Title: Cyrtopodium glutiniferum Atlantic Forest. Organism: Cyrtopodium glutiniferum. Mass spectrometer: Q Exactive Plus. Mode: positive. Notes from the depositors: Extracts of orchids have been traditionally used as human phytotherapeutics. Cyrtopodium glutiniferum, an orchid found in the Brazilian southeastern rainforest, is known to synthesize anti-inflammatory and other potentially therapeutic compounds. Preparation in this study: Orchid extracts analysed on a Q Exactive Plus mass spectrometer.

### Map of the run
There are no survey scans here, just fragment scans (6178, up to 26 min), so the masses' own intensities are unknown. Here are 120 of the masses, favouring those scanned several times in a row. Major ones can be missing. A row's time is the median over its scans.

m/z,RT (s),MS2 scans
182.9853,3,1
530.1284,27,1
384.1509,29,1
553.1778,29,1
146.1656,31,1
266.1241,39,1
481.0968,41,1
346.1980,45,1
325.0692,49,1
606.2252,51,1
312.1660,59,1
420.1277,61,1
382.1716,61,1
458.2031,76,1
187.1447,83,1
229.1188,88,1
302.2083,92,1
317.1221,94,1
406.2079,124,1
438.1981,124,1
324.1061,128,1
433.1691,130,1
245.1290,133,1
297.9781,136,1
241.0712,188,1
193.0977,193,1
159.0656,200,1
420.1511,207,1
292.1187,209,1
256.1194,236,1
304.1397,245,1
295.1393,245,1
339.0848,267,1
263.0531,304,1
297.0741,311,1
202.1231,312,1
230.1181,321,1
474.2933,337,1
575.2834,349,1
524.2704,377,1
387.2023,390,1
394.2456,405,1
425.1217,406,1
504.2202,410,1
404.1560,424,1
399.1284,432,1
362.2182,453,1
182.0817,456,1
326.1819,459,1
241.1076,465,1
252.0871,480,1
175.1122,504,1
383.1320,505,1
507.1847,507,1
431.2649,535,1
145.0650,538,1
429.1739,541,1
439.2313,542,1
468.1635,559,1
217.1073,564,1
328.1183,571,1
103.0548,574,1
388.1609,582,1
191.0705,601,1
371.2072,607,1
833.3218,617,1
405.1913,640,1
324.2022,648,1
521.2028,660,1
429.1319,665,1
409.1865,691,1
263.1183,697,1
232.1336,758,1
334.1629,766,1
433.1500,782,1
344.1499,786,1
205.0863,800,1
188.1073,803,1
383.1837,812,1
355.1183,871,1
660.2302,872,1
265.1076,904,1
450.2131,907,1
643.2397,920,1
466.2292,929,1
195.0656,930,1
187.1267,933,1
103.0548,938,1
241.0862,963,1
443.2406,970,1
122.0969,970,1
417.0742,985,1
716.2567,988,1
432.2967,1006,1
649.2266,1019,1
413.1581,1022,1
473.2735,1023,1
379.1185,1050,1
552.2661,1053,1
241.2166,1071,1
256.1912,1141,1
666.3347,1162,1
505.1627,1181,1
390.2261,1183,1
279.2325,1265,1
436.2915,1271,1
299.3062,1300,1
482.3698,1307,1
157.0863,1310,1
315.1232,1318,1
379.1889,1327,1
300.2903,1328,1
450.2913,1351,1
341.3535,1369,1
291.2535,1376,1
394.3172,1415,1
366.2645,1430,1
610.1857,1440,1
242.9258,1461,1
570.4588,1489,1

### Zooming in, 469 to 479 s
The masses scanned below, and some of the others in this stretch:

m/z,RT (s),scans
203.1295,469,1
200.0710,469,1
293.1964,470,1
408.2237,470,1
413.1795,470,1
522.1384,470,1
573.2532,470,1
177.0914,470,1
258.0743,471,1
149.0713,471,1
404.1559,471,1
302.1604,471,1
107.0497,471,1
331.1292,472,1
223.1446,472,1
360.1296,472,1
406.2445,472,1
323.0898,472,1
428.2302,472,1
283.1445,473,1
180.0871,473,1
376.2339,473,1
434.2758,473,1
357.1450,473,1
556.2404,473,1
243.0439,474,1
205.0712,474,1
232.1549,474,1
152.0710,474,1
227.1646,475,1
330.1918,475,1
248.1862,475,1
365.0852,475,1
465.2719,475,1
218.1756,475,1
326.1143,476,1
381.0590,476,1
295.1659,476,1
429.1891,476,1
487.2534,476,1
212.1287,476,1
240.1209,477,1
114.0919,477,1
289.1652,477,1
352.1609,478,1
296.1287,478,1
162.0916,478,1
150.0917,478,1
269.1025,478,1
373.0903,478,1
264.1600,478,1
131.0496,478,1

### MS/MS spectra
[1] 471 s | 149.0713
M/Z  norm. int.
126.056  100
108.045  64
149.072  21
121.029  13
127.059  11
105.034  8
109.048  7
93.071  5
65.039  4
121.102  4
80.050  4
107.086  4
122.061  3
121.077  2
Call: Ion formula probably C8H9N2O+.

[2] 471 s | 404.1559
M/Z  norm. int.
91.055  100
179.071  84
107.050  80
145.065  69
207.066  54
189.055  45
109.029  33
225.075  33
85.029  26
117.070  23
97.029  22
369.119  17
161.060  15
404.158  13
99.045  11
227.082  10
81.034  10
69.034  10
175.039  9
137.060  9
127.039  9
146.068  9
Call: C17H26NO10+; most likely C17H22O10 as [M+NH4]+. No structure assigned. (p = 0.97).
Fragment ions: 69.034 = C4H5O+ | 81.034 = C5H5O+ | 85.029 = C4H5O2+ | 91.055 = C7H7+ | 97.029 = C5H5O2+ | 99.045 = C5H7O2+ | 107.050 = C7H7O+ | 109.029 = C6H5O2+ | 117.070 = C9H9+ | 127.039 = C6H7O3+ | 137.060 = C8H9O2+ | 145.065 = C10H9O+ | 175.039 = C10H7O3+ | 179.071 = C10H11O3+ | 189.055 = C11H9O3+ | 207.066 = C11H11O4+ | 369.119 = C17H21O9+ | 404.158 = C17H26NO10+ precursor

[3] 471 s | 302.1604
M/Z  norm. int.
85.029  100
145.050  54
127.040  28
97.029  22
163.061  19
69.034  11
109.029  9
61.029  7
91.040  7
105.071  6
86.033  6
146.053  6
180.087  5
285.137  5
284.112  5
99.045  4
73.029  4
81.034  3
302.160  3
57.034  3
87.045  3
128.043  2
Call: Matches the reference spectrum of Phenylethyl 2-Glucoside. Formula C14H20O6, ion [M+NH4]+, structure OCC1OC(OCCc2ccccc2)C(O)C(O)C1O. Stereochemistry is not determined.
Fragment ions: 57.034 = C3H5O+ | 61.029 = C2H5O2+ | 69.034 = C4H5O+ | 73.029 = C3H5O2+ | 81.034 = C5H5O+ | 85.029 = C4H5O2+ | 87.045 = C4H7O2+ | 91.040 = C3H7O3+ | 97.029 = C5H5O2+ | 99.045 = C5H7O2+ | 105.071 = C8H9+ | 109.029 = C6H5O2+ | 127.040 = C6H7O3+ | 145.050 = C6H9O4+ | 163.061 = C6H11O5+ | 180.087 = C6H14NO5+ | 302.160 = C14H24NO6+ precursor

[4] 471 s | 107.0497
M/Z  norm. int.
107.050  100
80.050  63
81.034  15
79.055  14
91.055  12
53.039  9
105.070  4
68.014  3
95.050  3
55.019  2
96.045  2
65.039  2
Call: Composition C7H7O+; not identified further. May be an in-source fragment.

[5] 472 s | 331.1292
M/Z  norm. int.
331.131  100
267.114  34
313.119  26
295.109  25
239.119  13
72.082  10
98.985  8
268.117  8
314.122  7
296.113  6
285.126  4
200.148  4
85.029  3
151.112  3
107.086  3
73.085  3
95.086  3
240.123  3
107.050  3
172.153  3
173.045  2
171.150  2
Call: Losses from the precursor: H2O to 313.119, 2 H2O to 295.109, CH2O2 to 285.126, CH2O2 + H2O to 267.114. Formula candidates: C17H19N2O5+, score 0.88. Top candidate: [M+H]+ of C17H18N2O5. If C17H19N2O5+: peaks explained: 313.119 C17H17N2O4+, 295.109 C17H15N2O3+, 285.126 C16H17N2O3+, 267.114 C16H15N2O2+, 239.119 C15H15N2O+, 173.045 C7H9O5+, 151.112 C10H15O+, 107.086 C8H11+, 107.050 C7H7O+, 95.086 C7H11+, 85.029 C4H5O2+, 72.082 C4H10N+. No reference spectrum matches.

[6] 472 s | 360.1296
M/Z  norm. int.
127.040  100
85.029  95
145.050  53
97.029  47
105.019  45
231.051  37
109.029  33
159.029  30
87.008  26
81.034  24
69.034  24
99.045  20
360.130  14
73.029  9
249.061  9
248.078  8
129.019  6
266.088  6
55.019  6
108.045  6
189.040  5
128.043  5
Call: [M+NH4]+ of C15H18O9; probably O=C(O)CC(=O)OCC1OC(Oc2ccccc2)C(O)C(O)C1O or a near isomer. (p = 0.71).
Fragment ions: 55.019 = C3H3O+ | 69.034 = C4H5O+ | 73.029 = C3H5O2+ | 81.034 = C5H5O+ | 85.029 = C4H5O2+ | 87.008 = C3H3O3+ | 97.029 = C5H5O2+ | 99.045 = C5H7O2+ | 105.019 = C3H5O4+ | 109.029 = C6H5O2+ | 127.040 = C6H7O3+ | 129.019 = C5H5O4+ | 145.050 = C6H9O4+ | 159.029 = C6H7O5+ | 189.040 = C7H9O6+ | 231.051 = C9H11O7+ | 248.078 = C9H14NO7+ | 249.061 = C9H13O8+ | 266.088 = C9H16NO8+ | 360.130 = C15H22NO9+ precursor

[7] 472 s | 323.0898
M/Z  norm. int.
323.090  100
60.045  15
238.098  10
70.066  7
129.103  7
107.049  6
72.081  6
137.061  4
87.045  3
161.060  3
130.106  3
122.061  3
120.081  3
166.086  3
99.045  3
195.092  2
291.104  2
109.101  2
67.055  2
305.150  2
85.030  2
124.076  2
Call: Appears at about the same time as scan 3, and together they fit one molecule, C14H20O6, as [M+NH4]+ there and [M+K]+ here. From this scan alone: Small ions: 137.061 C8H9O2+, 129.103 C6H13N2O+, 124.076 C7H10NO+, 122.061 C7H8NO+, 109.101 C8H13+, 107.049 C7H7O+, 99.045 C5H7O2+, 87.045 C4H7O2+, 72.081 C4H10N+, 70.066 C4H8N+, 67.055 C5H7+. Commonly read as 70.066 (proline immonium), though other structures fit. Formula: undetermined. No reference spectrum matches.

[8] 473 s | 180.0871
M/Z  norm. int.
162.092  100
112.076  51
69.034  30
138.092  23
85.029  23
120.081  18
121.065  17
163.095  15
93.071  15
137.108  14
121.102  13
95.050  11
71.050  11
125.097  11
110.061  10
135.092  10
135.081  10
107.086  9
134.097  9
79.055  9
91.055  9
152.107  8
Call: Ion formula probably C6H14NO5+. Some main peaks are unassigned, so the spectrum may be mixed.

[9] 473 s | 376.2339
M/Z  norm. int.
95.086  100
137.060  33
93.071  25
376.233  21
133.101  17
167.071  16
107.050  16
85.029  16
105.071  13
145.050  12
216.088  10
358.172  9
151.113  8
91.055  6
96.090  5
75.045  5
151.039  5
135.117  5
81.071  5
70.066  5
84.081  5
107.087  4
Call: Ion formula probably C18H34NO7+. (p = 0.65).
Fragment ions: 70.066 = C4H8N+ | 75.045 = C3H7O2+ | 81.071 = C6H9+ | 84.081 = C5H10N+ | 85.029 = C4H5O2+ | 91.055 = C7H7+ | 93.071 = C7H9+ | 95.086 = C7H11+ | 105.071 = C8H9+ | 107.050 = C7H7O+ | 107.087 = C8H11+ | 133.101 = C10H13+ | 135.117 = C10H15+ | 137.060 = C8H9O2+ | 145.050 = C6H9O4+ | 151.039 = C8H7O3+ | 151.113 = C10H15O+ | 167.071 = C9H11O3+ | 216.088 = C9H14NO5+ | 376.233 = C18H34NO7+ precursor

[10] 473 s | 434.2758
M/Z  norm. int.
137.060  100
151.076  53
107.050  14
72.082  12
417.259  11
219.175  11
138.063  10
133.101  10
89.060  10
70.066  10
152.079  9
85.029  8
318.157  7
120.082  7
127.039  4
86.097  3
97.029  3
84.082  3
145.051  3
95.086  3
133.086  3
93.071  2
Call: Formula candidates: C21H40NO8+, score 0.59. If C21H40NO8+: peaks explained: 318.157 C14H24NO7+, 219.175 C15H23O+, 151.076 C9H11O2+, 137.060 C8H9O2+, 133.101 C10H13+, 127.039 C6H7O3+, 107.050 C7H7O+, 89.060 C4H9O2+, 85.029 C4H5O2+. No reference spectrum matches.

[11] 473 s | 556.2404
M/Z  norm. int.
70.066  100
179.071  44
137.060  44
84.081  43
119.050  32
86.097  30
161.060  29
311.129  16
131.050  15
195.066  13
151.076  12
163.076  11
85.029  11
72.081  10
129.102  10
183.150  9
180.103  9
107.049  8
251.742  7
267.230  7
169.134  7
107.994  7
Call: Ion formula probably C26H38NO12+. This scan alone may not settle the call. (p = 0.82).
Fragment ions: 85.029 = C4H5O2+ | 107.049 = C7H7O+ | 119.050 = C8H7O+ | 131.050 = C9H7O+ | 137.060 = C8H9O2+ | 151.076 = C9H11O2+ | 163.076 = C10H11O2+ | 179.071 = C10H11O3+ | 180.103 = C10H14NO2+ | 195.066 = C10H11O4+

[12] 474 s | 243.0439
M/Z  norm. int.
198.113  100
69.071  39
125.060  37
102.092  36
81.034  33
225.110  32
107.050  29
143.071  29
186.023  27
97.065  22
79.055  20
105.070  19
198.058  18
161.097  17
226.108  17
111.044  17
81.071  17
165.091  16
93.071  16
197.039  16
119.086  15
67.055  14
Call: Losses from the precursor: CH2O2 to 197.039. Small ions: 143.071 C7H11O3+, 125.060 C7H9O2+, 119.086 C9H11+, 111.044 C6H7O2+, 107.050 C7H7O+, 105.070 C8H9+, 97.065 C6H9O+, 93.071 C7H9+, 81.071 C6H9+, 81.034 C5H5O+, 79.055 C6H7+, 67.055 C5H7+. Formula: undetermined. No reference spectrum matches.

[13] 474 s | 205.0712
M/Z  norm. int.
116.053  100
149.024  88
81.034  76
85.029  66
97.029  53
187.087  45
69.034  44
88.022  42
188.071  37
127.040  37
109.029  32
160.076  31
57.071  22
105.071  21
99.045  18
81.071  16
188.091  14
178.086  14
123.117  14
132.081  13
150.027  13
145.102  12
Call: Composition C8H13O6+; not identified further.

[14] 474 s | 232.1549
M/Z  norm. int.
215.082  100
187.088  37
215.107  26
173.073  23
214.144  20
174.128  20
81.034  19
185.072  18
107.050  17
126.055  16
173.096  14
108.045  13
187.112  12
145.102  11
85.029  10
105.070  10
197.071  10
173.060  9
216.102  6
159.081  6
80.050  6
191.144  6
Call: Composition C11H22NO4+; not identified further. This scan alone may not settle the call. Some main peaks are unassigned, so the spectrum may be mixed.

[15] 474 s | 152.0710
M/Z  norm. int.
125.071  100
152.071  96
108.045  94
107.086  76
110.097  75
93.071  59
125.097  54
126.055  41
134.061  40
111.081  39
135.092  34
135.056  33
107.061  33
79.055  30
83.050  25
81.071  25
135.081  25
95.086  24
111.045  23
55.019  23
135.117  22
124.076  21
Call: Composition C8H10NO2+; not identified further. (p = 0.99).
Fragment ions: 55.019 = C3H3O+ | 79.055 = C6H7+ | 81.071 = C6H9+ | 83.050 = C5H7O+ | 93.071 = C7H9+ | 108.045 = C6H6NO+ | 111.045 = C6H7O2+ | 124.076 = C7H10NO+ | 126.055 = C6H8NO2+ | 134.061 = C8H8NO+ | 152.071 = C8H10NO2+ precursor

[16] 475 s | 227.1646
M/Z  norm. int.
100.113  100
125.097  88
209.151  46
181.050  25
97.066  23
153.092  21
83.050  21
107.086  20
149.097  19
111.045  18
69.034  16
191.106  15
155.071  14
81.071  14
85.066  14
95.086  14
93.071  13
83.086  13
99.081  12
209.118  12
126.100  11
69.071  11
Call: Composition C13H23O3+; not identified further. (p = 0.99).
Fragment ions: 69.034 = C4H5O+ | 69.071 = C5H9+ | 81.071 = C6H9+ | 83.050 = C5H7O+ | 83.086 = C6H11+ | 85.066 = C5H9O+ | 93.071 = C7H9+ | 95.086 = C7H11+ | 97.066 = C6H9O+ | 99.081 = C6H11O+ | 107.086 = C8H11+ | 111.045 = C6H7O2+ | 125.097 = C8H13O+ | 149.097 = C10H13O+ | 153.092 = C9H13O2+ | 155.071 = C8H11O3+

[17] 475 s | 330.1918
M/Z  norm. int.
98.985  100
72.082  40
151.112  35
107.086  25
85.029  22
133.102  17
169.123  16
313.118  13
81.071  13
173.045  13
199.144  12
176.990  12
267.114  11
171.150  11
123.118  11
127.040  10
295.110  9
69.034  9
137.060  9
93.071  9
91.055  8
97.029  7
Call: Ion formula probably C16H28NO6+. This ion alone may not settle the call. (p = 0.79).
Fragment ions: 69.034 = C4H5O+ | 72.082 = C4H10N+ | 81.071 = C6H9+ | 85.029 = C4H5O2+ | 91.055 = C7H7+ | 93.071 = C7H9+ | 97.029 = C5H5O2+ | 107.086 = C8H11+ | 123.118 = C9H15+ | 127.040 = C6H7O3+ | 133.102 = C10H13+ | 137.060 = C8H9O2+ | 151.112 = C10H15O+ | 169.123 = C10H17O2+ | 173.045 = C7H9O5+

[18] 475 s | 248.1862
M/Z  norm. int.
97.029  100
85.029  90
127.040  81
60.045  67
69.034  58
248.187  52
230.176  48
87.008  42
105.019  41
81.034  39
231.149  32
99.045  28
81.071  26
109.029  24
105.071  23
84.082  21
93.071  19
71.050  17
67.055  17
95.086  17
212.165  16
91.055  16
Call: Losses from the precursor: H2O to 230.176, 2 H2O to 212.165. Small ions: 105.019 C3H5O4+, 84.082 C5H10N+. Commonly read as 84.082 (lysine or pipecolate immonium), though other structures fit. Formula: undetermined. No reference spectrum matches.

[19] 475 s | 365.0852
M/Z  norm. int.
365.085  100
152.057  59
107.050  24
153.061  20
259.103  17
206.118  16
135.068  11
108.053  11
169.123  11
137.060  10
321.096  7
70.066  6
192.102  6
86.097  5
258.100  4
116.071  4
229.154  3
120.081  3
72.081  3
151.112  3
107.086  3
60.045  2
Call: Appears at about the same time as scan 6, and the two masses fit one molecule, C15H18O9, as [M+NH4]+ there and [M+Na]+ here. From this scan alone: Losses from the precursor: CO2 to 321.096. Small ions: 151.112 C10H15O+, 120.081 C8H10N+, 116.071 C5H10NO2+, 107.086 C8H11+, 107.050 C7H7O+, 86.097 C5H12N+, 72.081 C4H10N+, 70.066 C4H8N+. Formula: undetermined. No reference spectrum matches.

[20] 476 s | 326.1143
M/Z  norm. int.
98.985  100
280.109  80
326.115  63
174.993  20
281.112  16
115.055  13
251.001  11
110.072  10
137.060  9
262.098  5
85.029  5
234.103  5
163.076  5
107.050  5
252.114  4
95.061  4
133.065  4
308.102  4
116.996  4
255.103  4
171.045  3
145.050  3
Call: Losses from the precursor: CH2O2 to 280.109. Small ions: 115.055 C9H7+, 110.072 C5H8N3+, 85.029 C4H5O2+. Formula: undetermined. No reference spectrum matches.

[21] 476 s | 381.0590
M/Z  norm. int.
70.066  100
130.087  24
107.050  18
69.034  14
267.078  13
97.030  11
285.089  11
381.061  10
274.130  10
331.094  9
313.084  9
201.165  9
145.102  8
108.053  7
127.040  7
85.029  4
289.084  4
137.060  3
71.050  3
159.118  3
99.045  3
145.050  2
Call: Appears at about the same time as scan 6, and the two masses fit one molecule, C15H18O9, as [M+NH4]+ there and [M+K]+ here. Going by this scan only: Small ions: 145.102 C11H13+, 130.087 C6H12NO2+, 127.040 C6H7O3+, 107.050 C7H7O+, 70.066 C4H8N+. Commonly read as 70.066 (proline immonium), though other structures fit. Formula: undetermined. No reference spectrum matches.

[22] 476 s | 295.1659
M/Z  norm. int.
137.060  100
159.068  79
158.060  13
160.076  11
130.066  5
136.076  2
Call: Ion formula probably C15H23N2O4+. (p = 0.61).
Fragment ions: 130.066 = C9H8N+ | 137.060 = C8H9O2+ | 158.060 = C10H8NO+ | 159.068 = C10H9NO+• | 160.076 = C10H10NO+

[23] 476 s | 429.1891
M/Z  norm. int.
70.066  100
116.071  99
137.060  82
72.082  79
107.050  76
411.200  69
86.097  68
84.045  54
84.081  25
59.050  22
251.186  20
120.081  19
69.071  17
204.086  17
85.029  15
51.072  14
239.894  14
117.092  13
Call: Small ions: 117.092 C6H13O2+, 116.071 C5H10NO2+, 107.050 C7H7O+, 86.097 C5H12N+, 85.029 C4H5O2+, 84.081 C5H10N+, 84.045 C4H6NO+, 72.082 C4H10N+, 69.071 C5H9+. Commonly read as 86.097 (leucine or isoleucine immonium), 84.081 (lysine or pipecolate immonium), 84.045 (glutamate or glutamine fragment), though other structures fit. Formula: undetermined. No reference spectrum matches.

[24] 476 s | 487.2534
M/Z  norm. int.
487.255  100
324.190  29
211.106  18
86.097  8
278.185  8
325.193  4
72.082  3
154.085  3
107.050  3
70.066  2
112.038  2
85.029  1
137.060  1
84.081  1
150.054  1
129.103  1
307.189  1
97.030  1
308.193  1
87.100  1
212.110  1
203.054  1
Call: C23H36N4NaO6+; most likely C23H36N4O6 as [M+Na]+. No structure assigned. (p = 0.86). Likely class: Polypeptides.
Fragment ions: 70.066 = C4H8N+ | 72.082 = C4H10N+ | 85.029 = C4H5O2+ | 86.097 = C5H12N+ | 107.050 = C7H7O+ | 112.038 = C3H7NNaO2+ | 154.085 = C6H13NNaO2+ | 211.106 = C8H16N2NaO3+ | 278.185 = C13H25N3NaO2+ | 324.190 = C14H27N3NaO4+ | 487.255 = C23H36N4NaO6+ precursor

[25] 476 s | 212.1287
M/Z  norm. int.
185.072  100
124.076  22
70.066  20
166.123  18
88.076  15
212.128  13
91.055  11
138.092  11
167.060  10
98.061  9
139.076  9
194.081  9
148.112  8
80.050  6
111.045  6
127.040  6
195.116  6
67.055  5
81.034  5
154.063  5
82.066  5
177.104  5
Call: Composition C11H18NO3+; not identified further.

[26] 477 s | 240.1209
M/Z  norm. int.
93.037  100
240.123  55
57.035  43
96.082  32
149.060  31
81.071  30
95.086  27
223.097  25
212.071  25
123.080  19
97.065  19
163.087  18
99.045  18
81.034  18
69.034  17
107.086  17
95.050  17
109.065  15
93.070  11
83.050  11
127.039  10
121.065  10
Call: Composition C10H19NNaO4+; not identified further. This ion alone may not settle the call. (p = 0.93).
Fragment ions: 57.035 = C3H5O+ | 69.034 = C4H5O+ | 81.034 = C5H5O+ | 81.071 = C6H9+ | 83.050 = C5H7O+ | 93.070 = C7H9+ | 95.050 = C6H7O+ | 95.086 = C7H11+ | 96.082 = C6H10N+ | 97.065 = C6H9O+ | 99.045 = C5H7O2+ | 107.086 = C8H11+ | 109.065 = C7H9O+ | 121.065 = C8H9O+ | 123.080 = C8H11O+ | 127.039 = C6H7O3+ | 149.060 = C9H9O2+ | 240.123 = C10H19NNaO4+ precursor

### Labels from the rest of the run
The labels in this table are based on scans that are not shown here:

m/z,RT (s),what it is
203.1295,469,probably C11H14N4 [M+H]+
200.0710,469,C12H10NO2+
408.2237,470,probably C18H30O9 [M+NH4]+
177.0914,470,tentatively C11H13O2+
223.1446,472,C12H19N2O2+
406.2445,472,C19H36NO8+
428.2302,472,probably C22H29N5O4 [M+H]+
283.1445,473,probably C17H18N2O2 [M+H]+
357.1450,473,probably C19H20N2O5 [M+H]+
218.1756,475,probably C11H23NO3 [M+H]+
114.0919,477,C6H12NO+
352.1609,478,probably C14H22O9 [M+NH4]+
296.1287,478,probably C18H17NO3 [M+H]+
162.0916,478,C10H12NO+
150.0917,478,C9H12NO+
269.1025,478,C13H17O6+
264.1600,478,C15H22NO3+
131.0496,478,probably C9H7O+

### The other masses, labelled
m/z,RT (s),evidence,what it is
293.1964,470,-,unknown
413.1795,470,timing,probably [M+Na]+ of the molecule that gives 408.2237 (C18H30O9)
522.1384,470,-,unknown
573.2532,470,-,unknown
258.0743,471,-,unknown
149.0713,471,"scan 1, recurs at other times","tentatively C8H9N2O+ (perhaps background, or a peak's tail)"
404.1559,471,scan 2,probably C17H22O10 [M+NH4]+
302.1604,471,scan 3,"putatively Phenylethyl 2-Glucoside or an isomer, C14H20O6 [M+NH4]+"
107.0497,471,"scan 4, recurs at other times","probably C7H7O+ (perhaps background, or a peak's tail)"
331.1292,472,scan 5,unknown
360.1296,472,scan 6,"likely O=C(O)CC(=O)OCC1OC(Oc2ccccc2)C(O)C(O)C1O or an isomer, C15H18O9 [M+NH4]+"
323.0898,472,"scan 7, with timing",probably [M+K]+ of the molecule that gives 302.1604 (putatively Phenylethyl 2-Glucoside or an isomer)
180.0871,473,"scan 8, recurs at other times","tentatively C6H14NO5+ (the spectrum may be mixed) (perhaps background, or a peak's tail)"
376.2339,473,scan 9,tentatively C18H34NO7+
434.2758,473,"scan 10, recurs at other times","unknown (perhaps background, or a peak's tail)"
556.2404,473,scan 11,tentatively C26H38NO12+
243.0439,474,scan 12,unknown
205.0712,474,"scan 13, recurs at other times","probably C8H13O6+ (perhaps background, or a peak's tail)"
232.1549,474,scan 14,probably C11H22NO4+ (the spectrum may be mixed)
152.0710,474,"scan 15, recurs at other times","C8H10NO2+ (perhaps background, or a peak's tail)"
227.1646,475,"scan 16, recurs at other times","C13H23O3+ (perhaps background, or a peak's tail)"
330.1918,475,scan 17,tentatively C16H28NO6+
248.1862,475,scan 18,unknown
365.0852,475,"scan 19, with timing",probably [M+Na]+ of the molecule that gives 360.1296 (likely O=C(O)CC(=O)OCC1OC(Oc2ccccc2)C(O)C(O)C1O or an isomer)
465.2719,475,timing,probably [M+H]+ of the molecule that gives 487.2534 (C23H36N4O6)
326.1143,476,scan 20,unknown
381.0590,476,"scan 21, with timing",probably [M+K]+ of the molecule that gives 360.1296 (likely O=C(O)CC(=O)OCC1OC(Oc2ccccc2)C(O)C(O)C1O or an isomer)
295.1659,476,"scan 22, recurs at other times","tentatively C15H23N2O4+ (perhaps background, or a peak's tail)"
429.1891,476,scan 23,unknown
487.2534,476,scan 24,probably C23H36N4O6 [M+Na]+
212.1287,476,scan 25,probably C11H18NO3+
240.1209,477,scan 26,probably C10H19NNaO4+
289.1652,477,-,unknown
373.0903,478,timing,probably [M+K]+ of the molecule that gives 352.1609 (C14H22O9)

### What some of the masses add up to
- At 470 s, 2 masses probably come from one molecule, C18H30O9: 408.2237 [M+NH4]+ and 413.1795 [M+Na]+.
- At 471 s, 2 masses probably come from one molecule, putatively Phenylethyl 2-Glucoside or an isomer (C14H20O6): 302.1604 [M+NH4]+ and 323.0898 [M+K]+.
- At 472 s, 3 masses probably come from one molecule, likely O=C(O)CC(=O)OCC1OC(Oc2ccccc2)C(O)C(O)C1O or an isomer (C15H18O9): 360.1296 [M+NH4]+, 365.0852 [M+Na]+ and 381.0590 [M+K]+.
- At 476 s, 2 masses probably come from one molecule, C23H36N4O6: 487.2534 [M+Na]+ and 465.2719 [M+H]+.
- At 478 s, 2 masses probably come from one molecule, C14H22O9: 352.1609 [M+NH4]+ and 373.0903 [M+K]+.